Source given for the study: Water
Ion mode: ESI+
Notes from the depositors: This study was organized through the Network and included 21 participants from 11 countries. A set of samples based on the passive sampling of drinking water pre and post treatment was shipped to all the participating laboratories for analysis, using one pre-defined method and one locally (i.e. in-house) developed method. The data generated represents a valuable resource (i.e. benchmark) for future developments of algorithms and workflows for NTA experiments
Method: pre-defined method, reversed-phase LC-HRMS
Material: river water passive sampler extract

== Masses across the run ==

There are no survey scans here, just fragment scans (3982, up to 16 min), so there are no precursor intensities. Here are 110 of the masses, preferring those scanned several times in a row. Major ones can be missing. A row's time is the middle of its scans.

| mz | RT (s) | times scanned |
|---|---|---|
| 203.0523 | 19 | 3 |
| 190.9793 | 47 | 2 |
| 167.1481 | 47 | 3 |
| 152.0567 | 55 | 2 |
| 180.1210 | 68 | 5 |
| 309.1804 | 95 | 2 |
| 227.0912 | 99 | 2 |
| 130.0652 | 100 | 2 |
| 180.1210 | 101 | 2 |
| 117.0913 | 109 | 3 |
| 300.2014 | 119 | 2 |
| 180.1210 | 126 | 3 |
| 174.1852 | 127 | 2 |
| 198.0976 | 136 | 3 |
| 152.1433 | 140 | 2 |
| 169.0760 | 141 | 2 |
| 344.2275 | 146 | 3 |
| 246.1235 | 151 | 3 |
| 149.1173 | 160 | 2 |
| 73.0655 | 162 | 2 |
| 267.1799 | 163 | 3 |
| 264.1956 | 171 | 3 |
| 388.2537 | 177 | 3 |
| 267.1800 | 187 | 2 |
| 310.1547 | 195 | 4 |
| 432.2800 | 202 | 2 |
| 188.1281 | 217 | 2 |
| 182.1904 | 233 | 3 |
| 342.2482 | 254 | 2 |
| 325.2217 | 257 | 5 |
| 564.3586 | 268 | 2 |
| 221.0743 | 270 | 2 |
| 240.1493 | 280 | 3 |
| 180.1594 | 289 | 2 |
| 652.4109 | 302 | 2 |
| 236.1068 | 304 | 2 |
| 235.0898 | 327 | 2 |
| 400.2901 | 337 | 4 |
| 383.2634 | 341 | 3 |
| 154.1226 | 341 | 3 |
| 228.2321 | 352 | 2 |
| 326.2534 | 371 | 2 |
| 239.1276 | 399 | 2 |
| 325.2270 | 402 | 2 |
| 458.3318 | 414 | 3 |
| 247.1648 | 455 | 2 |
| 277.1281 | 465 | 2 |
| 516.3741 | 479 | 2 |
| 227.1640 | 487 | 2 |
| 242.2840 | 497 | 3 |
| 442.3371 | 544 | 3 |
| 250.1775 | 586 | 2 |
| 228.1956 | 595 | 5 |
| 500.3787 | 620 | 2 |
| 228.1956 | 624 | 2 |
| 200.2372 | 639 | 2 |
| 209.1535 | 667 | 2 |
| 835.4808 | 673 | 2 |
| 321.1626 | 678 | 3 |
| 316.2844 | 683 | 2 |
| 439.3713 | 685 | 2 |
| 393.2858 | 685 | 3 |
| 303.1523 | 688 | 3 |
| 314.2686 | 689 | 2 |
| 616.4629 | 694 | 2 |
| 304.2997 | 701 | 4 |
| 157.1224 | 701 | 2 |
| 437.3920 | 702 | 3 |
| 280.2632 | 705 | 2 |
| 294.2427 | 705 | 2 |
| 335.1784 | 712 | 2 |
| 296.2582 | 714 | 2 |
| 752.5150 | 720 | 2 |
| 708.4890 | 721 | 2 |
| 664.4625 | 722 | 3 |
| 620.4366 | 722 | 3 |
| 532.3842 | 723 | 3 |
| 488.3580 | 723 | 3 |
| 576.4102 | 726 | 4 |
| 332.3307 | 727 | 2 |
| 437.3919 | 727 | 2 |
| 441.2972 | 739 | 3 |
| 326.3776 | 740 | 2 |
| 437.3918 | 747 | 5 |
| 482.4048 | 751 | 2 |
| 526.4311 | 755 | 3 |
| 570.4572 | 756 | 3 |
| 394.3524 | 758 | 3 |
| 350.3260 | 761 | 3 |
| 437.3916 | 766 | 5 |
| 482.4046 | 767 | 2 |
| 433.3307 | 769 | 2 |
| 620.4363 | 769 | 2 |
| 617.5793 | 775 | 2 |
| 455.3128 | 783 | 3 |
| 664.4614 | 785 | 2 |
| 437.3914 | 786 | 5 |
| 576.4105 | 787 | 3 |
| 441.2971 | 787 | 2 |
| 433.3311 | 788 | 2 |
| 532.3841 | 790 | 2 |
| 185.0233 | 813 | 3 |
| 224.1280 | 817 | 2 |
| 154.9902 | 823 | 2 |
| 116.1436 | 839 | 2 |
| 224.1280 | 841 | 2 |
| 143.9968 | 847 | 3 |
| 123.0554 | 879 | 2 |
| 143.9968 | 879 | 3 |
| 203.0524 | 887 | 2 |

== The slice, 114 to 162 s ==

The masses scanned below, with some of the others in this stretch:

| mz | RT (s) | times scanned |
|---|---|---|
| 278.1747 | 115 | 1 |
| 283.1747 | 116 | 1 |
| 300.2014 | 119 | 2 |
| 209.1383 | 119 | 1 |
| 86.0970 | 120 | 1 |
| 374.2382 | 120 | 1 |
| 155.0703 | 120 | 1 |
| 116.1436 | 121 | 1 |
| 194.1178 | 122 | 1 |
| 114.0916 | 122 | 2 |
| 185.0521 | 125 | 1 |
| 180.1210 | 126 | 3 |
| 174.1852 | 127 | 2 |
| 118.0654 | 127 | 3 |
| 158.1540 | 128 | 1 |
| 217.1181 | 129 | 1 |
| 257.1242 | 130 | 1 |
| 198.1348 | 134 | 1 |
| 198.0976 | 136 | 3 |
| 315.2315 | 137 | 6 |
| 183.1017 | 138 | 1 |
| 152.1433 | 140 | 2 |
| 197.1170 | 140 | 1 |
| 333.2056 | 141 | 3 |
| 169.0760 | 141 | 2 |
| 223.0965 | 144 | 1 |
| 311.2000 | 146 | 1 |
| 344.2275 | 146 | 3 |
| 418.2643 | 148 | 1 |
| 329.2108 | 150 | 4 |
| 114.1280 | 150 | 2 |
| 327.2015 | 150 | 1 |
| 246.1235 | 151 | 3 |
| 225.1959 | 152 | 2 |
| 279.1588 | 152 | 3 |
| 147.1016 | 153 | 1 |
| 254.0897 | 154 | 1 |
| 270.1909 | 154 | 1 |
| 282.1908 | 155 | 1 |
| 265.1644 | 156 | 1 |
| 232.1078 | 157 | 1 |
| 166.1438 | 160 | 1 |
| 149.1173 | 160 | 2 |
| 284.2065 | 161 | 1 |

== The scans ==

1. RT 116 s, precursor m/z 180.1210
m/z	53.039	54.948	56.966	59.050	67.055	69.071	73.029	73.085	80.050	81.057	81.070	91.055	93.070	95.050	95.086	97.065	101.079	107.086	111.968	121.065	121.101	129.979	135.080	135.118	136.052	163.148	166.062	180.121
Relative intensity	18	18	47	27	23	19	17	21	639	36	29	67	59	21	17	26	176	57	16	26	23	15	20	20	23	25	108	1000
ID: No confident formula. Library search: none.

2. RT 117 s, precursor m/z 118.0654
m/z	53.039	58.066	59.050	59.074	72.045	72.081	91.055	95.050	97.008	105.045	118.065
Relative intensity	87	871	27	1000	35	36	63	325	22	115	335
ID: Composition C8H8N+; not identified further.

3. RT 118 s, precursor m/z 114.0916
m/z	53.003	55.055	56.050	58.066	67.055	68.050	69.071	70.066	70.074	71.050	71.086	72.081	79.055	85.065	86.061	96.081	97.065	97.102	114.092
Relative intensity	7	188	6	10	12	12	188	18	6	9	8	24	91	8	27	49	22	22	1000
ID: Tentatively Caprolactam, OC1=NCCCCC1 (C6H11NO, [M+H]+). Estimated probability 0.54.
Peaks: 55.055 C4H7+ (loss of C2H5NO); 58.066 C3H8N+ (loss of C3H4O); 67.055 C5H7+ (loss of CH5NO); 68.050 C4H6N+ (loss of C2H6O); 69.071 C5H9+ (loss of CH3NO); 70.066 C4H8N+ (loss of C2H4O); 71.050 C4H7O+ (loss of C2H5N); 71.086 C5H11+ (loss of HNCO); 72.081 C4H10N+ (loss of C2H2O); 79.055 C6H7+ (loss of H2O + NH3); 85.065 C5H9O+ (loss of CH3N); 86.061 C4H8NO+ (loss of C2H4); 96.081 C6H10N+ (loss of H2O); 97.065 C6H9O+ (loss of NH3); 114.092 C6H12NO+ precursor
Chance of each structure for C6H11NO [M+H]+: Caprolactam, OC1=NCCCCC1, p=0.54; Cyclohexanone oxime, ON=C1CCCCC1, p=0.07; other, p=0.39

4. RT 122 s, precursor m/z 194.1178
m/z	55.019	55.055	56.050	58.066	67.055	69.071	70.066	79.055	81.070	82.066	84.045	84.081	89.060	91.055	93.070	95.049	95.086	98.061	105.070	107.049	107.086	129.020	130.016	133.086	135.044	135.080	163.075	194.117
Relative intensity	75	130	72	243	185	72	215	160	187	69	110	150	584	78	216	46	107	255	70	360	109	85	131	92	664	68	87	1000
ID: Composition C11H16NO2+; not identified further. Estimated probability 1.00.
Peaks: 55.019 C3H3O+; 55.055 C4H7+; 56.050 C3H6N+; 58.066 C3H8N+; 67.055 C5H7+; 69.071 C5H9+; 70.066 C4H8N+; 79.055 C6H7+; 81.070 C6H9+; 82.066 C5H8N+; 84.045 C4H6NO+; 84.081 C5H10N+; 91.055 C7H7+; 93.070 C7H9+; 95.049 C6H7O+ (loss of C5H9NO); 95.086 C7H11+ (loss of C4H5NO2); 98.061 C5H8NO+ (loss of C6H8O); 105.070 C8H9+ (loss of C3H7NO2); 107.049 C7H7O+ (loss of C4H9NO); 107.086 C8H11+ (loss of C3H5NO2); 135.044 C8H7O2+ (loss of C3H9N); 135.080 C9H11O+ (loss of C2H5NO); 163.075 C10H11O2+ (loss of CH5N); 194.117 C11H16NO2+ precursor
Chance of each structure for C11H15NO2 [M+H]+: 3,4-Methylenedioxy-N-methylamphetamine (MDMA), CNC(C)Cc1ccc2c(c1)OCO2, p=0.15; other, p=0.85

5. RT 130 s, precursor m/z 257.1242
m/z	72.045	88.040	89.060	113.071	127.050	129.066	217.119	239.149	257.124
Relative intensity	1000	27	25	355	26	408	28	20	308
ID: Composition C10H17N4O4+; not identified further. Estimated probability 0.99.
Peaks: 72.045 C3H6NO+; 113.071 C5H9N2O+; 129.066 C5H9N2O2+; 257.124 C10H17N4O4+ precursor

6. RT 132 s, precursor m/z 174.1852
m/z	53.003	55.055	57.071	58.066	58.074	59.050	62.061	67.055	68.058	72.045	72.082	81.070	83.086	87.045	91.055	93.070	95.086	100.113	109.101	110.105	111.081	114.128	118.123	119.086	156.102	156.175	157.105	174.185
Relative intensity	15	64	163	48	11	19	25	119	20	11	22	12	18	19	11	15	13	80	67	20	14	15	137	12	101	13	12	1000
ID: Likely formula C10H23NO ([M+H]+, ion C10H24NO+). Estimated probability 0.94.
Peaks: 55.055 C4H7+; 57.071 C4H9+; 58.066 C3H8N+; 59.050 C3H7O+; 62.061 C2H8NO+; 67.055 C5H7+; 72.082 C4H10N+; 81.070 C6H9+; 83.086 C6H11+; 95.086 C7H11+; 100.113 C6H14N+ (loss of C4H10O); 114.128 C7H16N+ (loss of C3H8O); 118.123 C6H16NO+ (loss of C4H8); 156.175 C10H22N+ (loss of H2O); 174.185 C10H24NO+ precursor
Chance of each structure for C10H23NO [M+H]+: 2-(dibutylamino)ethanol, CCCCN(CCO)CCCC, p=0.42; other, p=0.58

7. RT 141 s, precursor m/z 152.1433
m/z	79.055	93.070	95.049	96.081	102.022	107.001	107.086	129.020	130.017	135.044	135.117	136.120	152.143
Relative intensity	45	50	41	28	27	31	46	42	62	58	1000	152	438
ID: Composition C10H18N+; not identified further. Estimated probability 1.00.
Peaks: 79.055 C6H7+ (loss of C4H11N); 93.070 C7H9+ (loss of C3H9N); 107.086 C8H11+ (loss of C2H7N); 135.117 C10H15+ (loss of NH3); 152.143 C10H18N+ precursor

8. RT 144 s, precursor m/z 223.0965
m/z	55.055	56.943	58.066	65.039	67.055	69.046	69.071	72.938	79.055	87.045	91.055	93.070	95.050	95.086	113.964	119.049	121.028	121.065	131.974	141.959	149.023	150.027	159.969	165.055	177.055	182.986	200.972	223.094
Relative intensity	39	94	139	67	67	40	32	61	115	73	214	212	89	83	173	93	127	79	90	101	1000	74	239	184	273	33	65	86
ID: Likely formula C12H14O4 ([M+H]+, ion C12H15O4+). Estimated probability 0.96.
Peaks: 65.039 C5H5+; 67.055 C5H7+; 79.055 C6H7+; 87.045 C4H7O2+; 91.055 C7H7+; 93.070 C7H9+; 95.050 C6H7O+; 95.086 C7H11+; 119.049 C8H7O+; 121.028 C7H5O2+; 121.065 C8H9O+; 149.023 C8H5O3+ (loss of C4H10O); 165.055 C9H9O3+ (loss of C3H6O); 177.055 C10H9O3+ (loss of C2H6O)
Chance of each structure for C12H14O4 [M+H]+: Diethyl phthalate, CCOC(=O)c1ccccc1C(=O)OCC, p=0.27; other, p=0.73

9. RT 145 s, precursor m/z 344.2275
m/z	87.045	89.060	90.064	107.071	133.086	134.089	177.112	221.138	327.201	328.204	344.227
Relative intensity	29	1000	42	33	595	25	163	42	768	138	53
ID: C14H30O8, seen as [M+NH4]+; assigned to heptaethylene glycol, OCCOCCOCCOCCOCCOCCOCCO. Estimated probability 0.96. Likely class: Organooxygen compounds.
Peaks: 89.060 C4H9O2+ from *CCOCCO; 133.086 C6H13O3+ from *CCOCCOCCO; 177.112 C8H17O4+ from *CCOCCOCCOCCO; 344.227 C14H34NO8+ precursor
Chance of each structure for C14H30O8 [M+NH4]+: heptaethylene glycol, OCCOCCOCCOCCOCCOCCOCCO, p=0.96; other, p=0.04

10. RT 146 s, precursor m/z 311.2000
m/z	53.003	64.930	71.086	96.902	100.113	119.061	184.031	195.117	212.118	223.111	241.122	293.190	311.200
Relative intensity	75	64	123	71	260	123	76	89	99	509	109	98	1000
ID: Ion formula probably C21H27O2+.

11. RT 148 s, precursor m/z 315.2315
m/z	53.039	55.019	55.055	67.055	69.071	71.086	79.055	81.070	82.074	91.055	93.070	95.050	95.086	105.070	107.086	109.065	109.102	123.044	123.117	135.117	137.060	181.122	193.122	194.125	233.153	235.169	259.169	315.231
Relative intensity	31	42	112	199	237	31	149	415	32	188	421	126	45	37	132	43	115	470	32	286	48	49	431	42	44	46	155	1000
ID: Likely formula C21H30O2 ([M+H]+, ion C21H31O2+). Estimated probability 0.97.
Peaks: 53.039 C4H5+; 55.019 C3H3O+; 55.055 C4H7+; 67.055 C5H7+; 69.071 C5H9+; 71.086 C5H11+; 79.055 C6H7+; 81.070 C6H9+; 91.055 C7H7+; 93.070 C7H9+; 95.050 C6H7O+; 95.086 C7H11+; 105.070 C8H9+; 107.086 C8H11+; 109.065 C7H9O+; 109.102 C8H13+; 123.044 C7H7O2+; 123.117 C9H15+; 135.117 C10H15+; 137.060 C8H9O2+; 181.122 C11H17O2+; 193.122 C12H17O2+; 235.169 C15H23O2+ (loss of C6H8); 315.231 C21H31O2+ precursor
Chance of each structure for C21H30O2 [M+H]+: delta9-Tetrahydrocannabinol, CCCCCc1cc(O)c2c(c1)OC(C)(C)C1CCC(C)=CC21, p=0.16; Cannabidiol, C=C(C)C1CCC(C)=CC1c1c(O)cc(CCCCC)cc1O, p=0.14; C=C(C)C1CC(C)C=CC1c1c(O)cc(CCCCC)cc1O, p=0.04; C=C(C)C1CCC=C(C)C1c1c(O)cc(CCCCC)cc1O, p=0.04; other, p=0.62

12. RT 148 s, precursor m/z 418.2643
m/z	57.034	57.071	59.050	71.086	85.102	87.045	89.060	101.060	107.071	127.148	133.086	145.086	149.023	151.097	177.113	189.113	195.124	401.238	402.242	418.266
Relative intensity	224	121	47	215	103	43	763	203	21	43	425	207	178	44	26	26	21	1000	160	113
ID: Likely formula C17H36O10 ([M+NH4]+, ion C17H40NO10+). Estimated probability 0.94. Likely class: Glycerolipids.
Peaks: 57.034 C3H5O+; 57.071 C4H9+; 59.050 C3H7O+; 71.086 C5H11+; 85.102 C6H13+; 87.045 C4H7O2+; 89.060 C4H9O2+; 101.060 C5H9O2+; 127.148 C9H19+; 133.086 C6H13O3+; 145.086 C7H13O3+; 149.023 C8H5O3+; 151.097 C6H15O4+; 401.238 C17H37O10+ (loss of NH3); 418.266 C17H40NO10+ precursor
Chance of each structure for C17H36O10 [M+NH4]+: OCCOCCOCCOCCOCCOCC(O)COCCOCCO (in silico), p=0.08; OCCOCCOCCOCCOCC(O)COCCOCCOCCO (in silico), p=0.07; other, p=0.85

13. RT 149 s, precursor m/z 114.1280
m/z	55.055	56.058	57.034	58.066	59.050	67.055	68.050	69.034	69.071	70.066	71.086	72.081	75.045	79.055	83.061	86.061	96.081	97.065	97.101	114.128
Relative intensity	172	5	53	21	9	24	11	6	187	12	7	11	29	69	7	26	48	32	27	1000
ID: Likely formula C7H15N ([M+H]+, ion C7H16N+). Estimated probability 0.96.
Peaks: 55.055 C4H7+ (loss of C3H9N); 58.066 C3H8N+ (loss of C4H8); 69.071 C5H9+ (loss of C2H7N); 70.066 C4H8N+ (loss of C3H8); 72.081 C4H10N+ (loss of C3H6); 97.101 C7H13+ (loss of NH3); 114.128 C7H16N+ precursor
Chance of each structure for C7H15N [M+H]+: Azocane, C1CCCNCCC1, p=0.11; 2,6-Dimethylpiperidine, CC1CCCC(C)N1, p=0.05; 2-ethylpiperidine, CCC1CCCCN1, p=0.05; 2,4-dimethylpiperidine, CC1CCNC(C)C1, p=0.04; other, p=0.75

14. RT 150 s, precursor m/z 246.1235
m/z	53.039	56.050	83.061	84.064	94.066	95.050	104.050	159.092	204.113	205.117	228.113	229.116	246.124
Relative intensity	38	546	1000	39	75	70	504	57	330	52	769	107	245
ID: 4-Acetamidoantipyrine, C13H15N3O2, [M+H]+, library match (level 2). SMILES CC(=O)Nc1c(C)n(C)n(-c2ccccc2)c1=O.
Peaks: 56.050 C3H6N+; 83.061 C4H7N2+; 94.066 C6H8N+; 95.050 C6H7O+; 104.050 C7H6N+; 159.092 C10H11N2+ (loss of C3H5NO2); 204.113 C11H14N3O+ (loss of C2H2O); 228.113 C13H14N3O+ (loss of H2O); 246.124 C13H16N3O2+ precursor

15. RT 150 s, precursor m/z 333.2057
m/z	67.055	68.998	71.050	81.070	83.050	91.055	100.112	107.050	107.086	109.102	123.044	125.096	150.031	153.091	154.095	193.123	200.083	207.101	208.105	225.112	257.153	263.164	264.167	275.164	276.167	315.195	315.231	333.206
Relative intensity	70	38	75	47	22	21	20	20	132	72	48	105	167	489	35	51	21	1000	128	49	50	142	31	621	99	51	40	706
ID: Likely formula C20H28O4 ([M+H]+, ion C20H29O4+). Estimated probability 0.97. Likely class: Benzopyrans.
Peaks: 67.055 C5H7+; 71.050 C4H7O+; 81.070 C6H9+; 107.086 C8H11+; 109.102 C8H13+; 123.044 C7H7O2+; 125.096 C8H13O+; 150.031 C8H6O3+•; 153.091 C9H13O2+; 193.123 C12H17O2+; 207.101 C12H15O3+; 225.112 C12H17O4+; 257.153 C17H21O2+ (loss of C3H8O2); 263.164 C16H23O3+ (loss of C4H6O); 275.164 C17H23O3+ (loss of C3H6O); 333.206 C20H29O4+ precursor
Chance of each structure for C20H28O4 [M+H]+: Cannabichromanon, CCCCCc1cc(O)c2c(c1)OC(C)(C)C(CCC(C)=O)C2=O, p=0.53; other, p=0.47

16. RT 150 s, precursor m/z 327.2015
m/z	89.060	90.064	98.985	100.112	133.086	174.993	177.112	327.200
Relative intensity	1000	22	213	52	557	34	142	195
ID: Elutes with scan 9, and the two masses fit one molecule, C14H30O8, as [M+NH4]+ there and [M+H]+ here. C14H30O8, seen as [M+H]+; assigned to heptaethylene glycol, OCCOCCOCCOCCOCCOCCOCCO. Estimated probability 0.97.
Peaks: 89.060 C4H9O2+ from *CCOCCO; 133.086 C6H13O3+ from *CCOCCOCCO; 177.112 C8H17O4+ from *CCOCCOCCOCCO; 327.200 C14H31O8+ precursor
Chance of each structure for C14H30O8 [M+H]+: heptaethylene glycol, OCCOCCOCCOCCOCCOCCOCCO, p=0.97; other, p=0.03

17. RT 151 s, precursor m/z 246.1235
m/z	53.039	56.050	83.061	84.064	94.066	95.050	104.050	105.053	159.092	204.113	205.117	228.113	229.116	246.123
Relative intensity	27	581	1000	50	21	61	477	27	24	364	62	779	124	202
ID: Neutral formula C13H15N3O2 ([M+H]+); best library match 4-Acetamidoantipyrine, SMILES CC(=O)Nc1c(C)n(C)n(-c2ccccc2)c1=O.
Peaks: 56.050 C3H6N+; 83.061 C4H7N2+; 94.066 C6H8N+; 95.050 C6H7O+; 104.050 C7H6N+; 159.092 C10H11N2+ (loss of C3H5NO2); 204.113 C11H14N3O+ (loss of C2H2O); 228.113 C13H14N3O+ (loss of H2O); 246.123 C13H16N3O2+ precursor

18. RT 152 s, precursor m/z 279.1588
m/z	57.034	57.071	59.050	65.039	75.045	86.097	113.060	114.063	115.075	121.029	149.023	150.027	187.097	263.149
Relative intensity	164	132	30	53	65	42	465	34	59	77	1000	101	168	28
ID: Likely formula C16H22O4 ([M+H]+, ion C16H23O4+). Estimated probability 0.92.
Peaks: 57.034 C3H5O+; 57.071 C4H9+; 65.039 C5H5+; 75.045 C3H7O2+; 113.060 C6H9O2+; 115.075 C6H11O2+; 121.029 C7H5O2+; 149.023 C8H5O3+; 187.097 C9H15O4+ (loss of C7H8)

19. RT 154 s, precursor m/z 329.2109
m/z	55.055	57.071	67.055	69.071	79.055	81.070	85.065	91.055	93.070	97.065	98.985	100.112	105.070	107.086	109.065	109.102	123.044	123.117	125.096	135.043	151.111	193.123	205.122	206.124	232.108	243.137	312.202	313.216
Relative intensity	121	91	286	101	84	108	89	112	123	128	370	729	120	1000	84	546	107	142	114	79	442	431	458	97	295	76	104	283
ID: Composition C21H29O3+; not identified further. Estimated probability 0.98.
Peaks: 55.055 C4H7+; 57.071 C4H9+; 67.055 C5H7+; 69.071 C5H9+; 79.055 C6H7+; 81.070 C6H9+; 85.065 C5H9O+; 91.055 C7H7+; 93.070 C7H9+; 97.065 C6H9O+; 105.070 C8H9+; 107.086 C8H11+; 109.065 C7H9O+; 109.102 C8H13+; 123.044 C7H7O2+; 123.117 C9H15+; 125.096 C8H13O+; 151.111 C10H15O+; 193.123 C12H17O2+

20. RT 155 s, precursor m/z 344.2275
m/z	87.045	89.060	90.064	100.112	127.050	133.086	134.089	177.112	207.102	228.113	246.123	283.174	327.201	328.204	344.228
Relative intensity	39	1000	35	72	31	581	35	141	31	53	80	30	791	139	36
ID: C14H30O8, seen as [M+NH4]+; assigned to heptaethylene glycol, OCCOCCOCCOCCOCCOCCOCCO. Estimated probability 0.95. Likely class: Organooxygen compounds.
Peaks: 89.060 C4H9O2+ from *CCOCCO; 133.086 C6H13O3+ from *CCOCCOCCO; 177.112 C8H17O4+ from *CCOCCOCCOCCO; 344.228 C14H34NO8+ precursor
Chance of each structure for C14H30O8 [M+NH4]+: heptaethylene glycol, OCCOCCOCCOCCOCCOCCOCCO, p=0.95; other, p=0.05

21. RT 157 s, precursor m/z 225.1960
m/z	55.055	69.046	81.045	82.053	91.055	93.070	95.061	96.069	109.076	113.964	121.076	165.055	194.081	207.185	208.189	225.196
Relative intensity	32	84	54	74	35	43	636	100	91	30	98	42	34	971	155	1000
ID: Likely formula C13H24N2O ([M+H]+, ion C13H25N2O+). Estimated probability 0.98.
Peaks: 69.046 C3H5N2+; 81.045 C4H5N2+; 93.070 C7H9+; 95.061 C5H7N2+; 109.076 C6H9N2+; 121.076 C7H9N2+; 207.185 C13H23N2+ (loss of H2O); 225.196 C13H25N2O+ precursor
Chance of each structure for C13H24N2O [M+H]+: 1-(1H-imidazol-2-yl)decan-1-ol, CCCCCCCCCC(O)c1ncc[nH]1, p=0.31; other, p=0.69

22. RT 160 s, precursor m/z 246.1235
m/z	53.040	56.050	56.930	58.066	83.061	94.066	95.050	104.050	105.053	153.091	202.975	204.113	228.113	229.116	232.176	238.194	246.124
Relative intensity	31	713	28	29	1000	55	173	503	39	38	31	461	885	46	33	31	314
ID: 4-Acetamidoantipyrine, C13H15N3O2, [M+H]+, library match (level 2). SMILES CC(=O)Nc1c(C)n(C)n(-c2ccccc2)c1=O.
Peaks: 56.050 C3H6N+; 58.066 C3H8N+; 83.061 C4H7N2+; 94.066 C6H8N+; 95.050 C6H7O+; 104.050 C7H6N+; 204.113 C11H14N3O+ (loss of C2H2O); 228.113 C13H14N3O+ (loss of H2O); 246.124 C13H16N3O2+ precursor

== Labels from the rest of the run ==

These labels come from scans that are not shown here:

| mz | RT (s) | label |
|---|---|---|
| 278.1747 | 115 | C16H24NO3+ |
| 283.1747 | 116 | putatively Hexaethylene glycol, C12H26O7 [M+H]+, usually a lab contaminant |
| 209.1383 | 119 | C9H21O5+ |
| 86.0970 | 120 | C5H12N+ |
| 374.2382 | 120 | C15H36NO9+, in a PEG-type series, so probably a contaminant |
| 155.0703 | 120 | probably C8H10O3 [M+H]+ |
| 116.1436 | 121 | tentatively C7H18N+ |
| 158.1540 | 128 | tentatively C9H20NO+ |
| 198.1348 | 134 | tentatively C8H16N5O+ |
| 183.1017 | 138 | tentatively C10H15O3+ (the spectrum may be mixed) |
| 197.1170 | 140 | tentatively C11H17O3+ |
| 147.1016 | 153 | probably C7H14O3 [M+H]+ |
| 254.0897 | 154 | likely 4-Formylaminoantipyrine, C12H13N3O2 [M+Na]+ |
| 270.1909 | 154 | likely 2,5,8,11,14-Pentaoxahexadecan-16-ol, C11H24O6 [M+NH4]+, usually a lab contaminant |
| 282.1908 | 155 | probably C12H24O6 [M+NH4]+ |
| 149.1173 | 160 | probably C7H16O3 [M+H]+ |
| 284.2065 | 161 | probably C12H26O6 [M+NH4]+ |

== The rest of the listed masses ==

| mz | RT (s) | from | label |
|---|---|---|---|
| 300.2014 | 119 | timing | probably [M+NH4]+ of the molecule that gives 283.1747 (putatively Hexaethylene glycol), usually a lab contaminant |
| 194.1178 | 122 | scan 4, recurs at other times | C11H16NO2+ (perhaps background, or a peak's tail) |
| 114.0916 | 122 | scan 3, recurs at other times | tentatively Caprolactam, C6H11NO [M+H]+, usually a lab contaminant (perhaps background, or a peak's tail) |
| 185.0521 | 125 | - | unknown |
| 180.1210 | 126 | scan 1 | unknown |
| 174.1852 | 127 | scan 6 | probably C10H23NO [M+H]+ |
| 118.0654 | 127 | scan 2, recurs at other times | probably C8H8N+ (perhaps background, or a peak's tail) |
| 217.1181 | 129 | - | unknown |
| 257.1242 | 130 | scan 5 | C10H17N4O4+ |
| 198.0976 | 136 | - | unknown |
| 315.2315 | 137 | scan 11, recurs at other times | probably C21H30O2 [M+H]+ (perhaps background, or a peak's tail) |
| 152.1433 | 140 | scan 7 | C10H18N+ |
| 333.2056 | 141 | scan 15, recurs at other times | probably C20H28O4 [M+H]+ (perhaps background, or a peak's tail) |
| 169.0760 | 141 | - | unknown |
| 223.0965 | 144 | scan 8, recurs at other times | probably C12H14O4 [M+H]+ (perhaps background, or a peak's tail) |
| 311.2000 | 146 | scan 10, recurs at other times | tentatively C21H27O2+ (perhaps background, or a peak's tail) |
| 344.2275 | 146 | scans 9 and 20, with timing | probably [M+NH4]+ of the molecule that gives 327.2015 (heptaethylene glycol), usually a lab contaminant |
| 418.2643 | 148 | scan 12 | probably C17H36O10 [M+NH4]+, in a PEG-type series, so probably a contaminant |
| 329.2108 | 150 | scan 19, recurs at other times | C21H29O3+ (perhaps background, or a peak's tail) |
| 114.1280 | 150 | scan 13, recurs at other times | probably C7H15N [M+H]+ (perhaps background, or a peak's tail) |
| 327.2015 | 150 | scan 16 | heptaethylene glycol, C14H30O8 [M+H]+, usually a lab contaminant |
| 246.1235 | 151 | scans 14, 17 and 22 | putatively 4-Acetamidoantipyrine, C13H15N3O2 [M+H]+ |
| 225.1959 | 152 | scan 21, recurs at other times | probably C13H24N2O [M+H]+ (perhaps background, or a peak's tail) |
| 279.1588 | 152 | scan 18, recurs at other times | probably C16H22O4 [M+H]+ (perhaps background, or a peak's tail) |
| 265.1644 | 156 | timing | probably [M+H]+ of the molecule that gives 282.1908 (C12H24O6) |
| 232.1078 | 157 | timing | probably [M+H]+ of the molecule that gives 254.0897 (likely 4-Formylaminoantipyrine) |
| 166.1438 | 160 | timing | probably [M+NH4]+ of the molecule that gives 149.1173 (C7H16O3) |

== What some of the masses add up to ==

- At 116 s, 2 masses probably come from one molecule, putatively Hexaethylene glycol (C12H26O7), usually a lab contaminant: 283.1747 [M+H]+ and 300.2014 [M+NH4]+.
- At 150 s, 2 masses probably come from one molecule, heptaethylene glycol (C14H30O8), usually a lab contaminant: 327.2015 [M+H]+ and 344.2275 [M+NH4]+.
- At 154 s, 2 masses probably come from one molecule, likely 4-Formylaminoantipyrine (C12H13N3O2): 254.0897 [M+Na]+ and 232.1078 [M+H]+.
- At 155 s, 2 masses probably come from one molecule, C12H24O6: 282.1908 [M+NH4]+ and 265.1644 [M+H]+.
- At 160 s, 2 masses probably come from one molecule, C7H16O3: 149.1173 [M+H]+ and 166.1438 [M+NH4]+.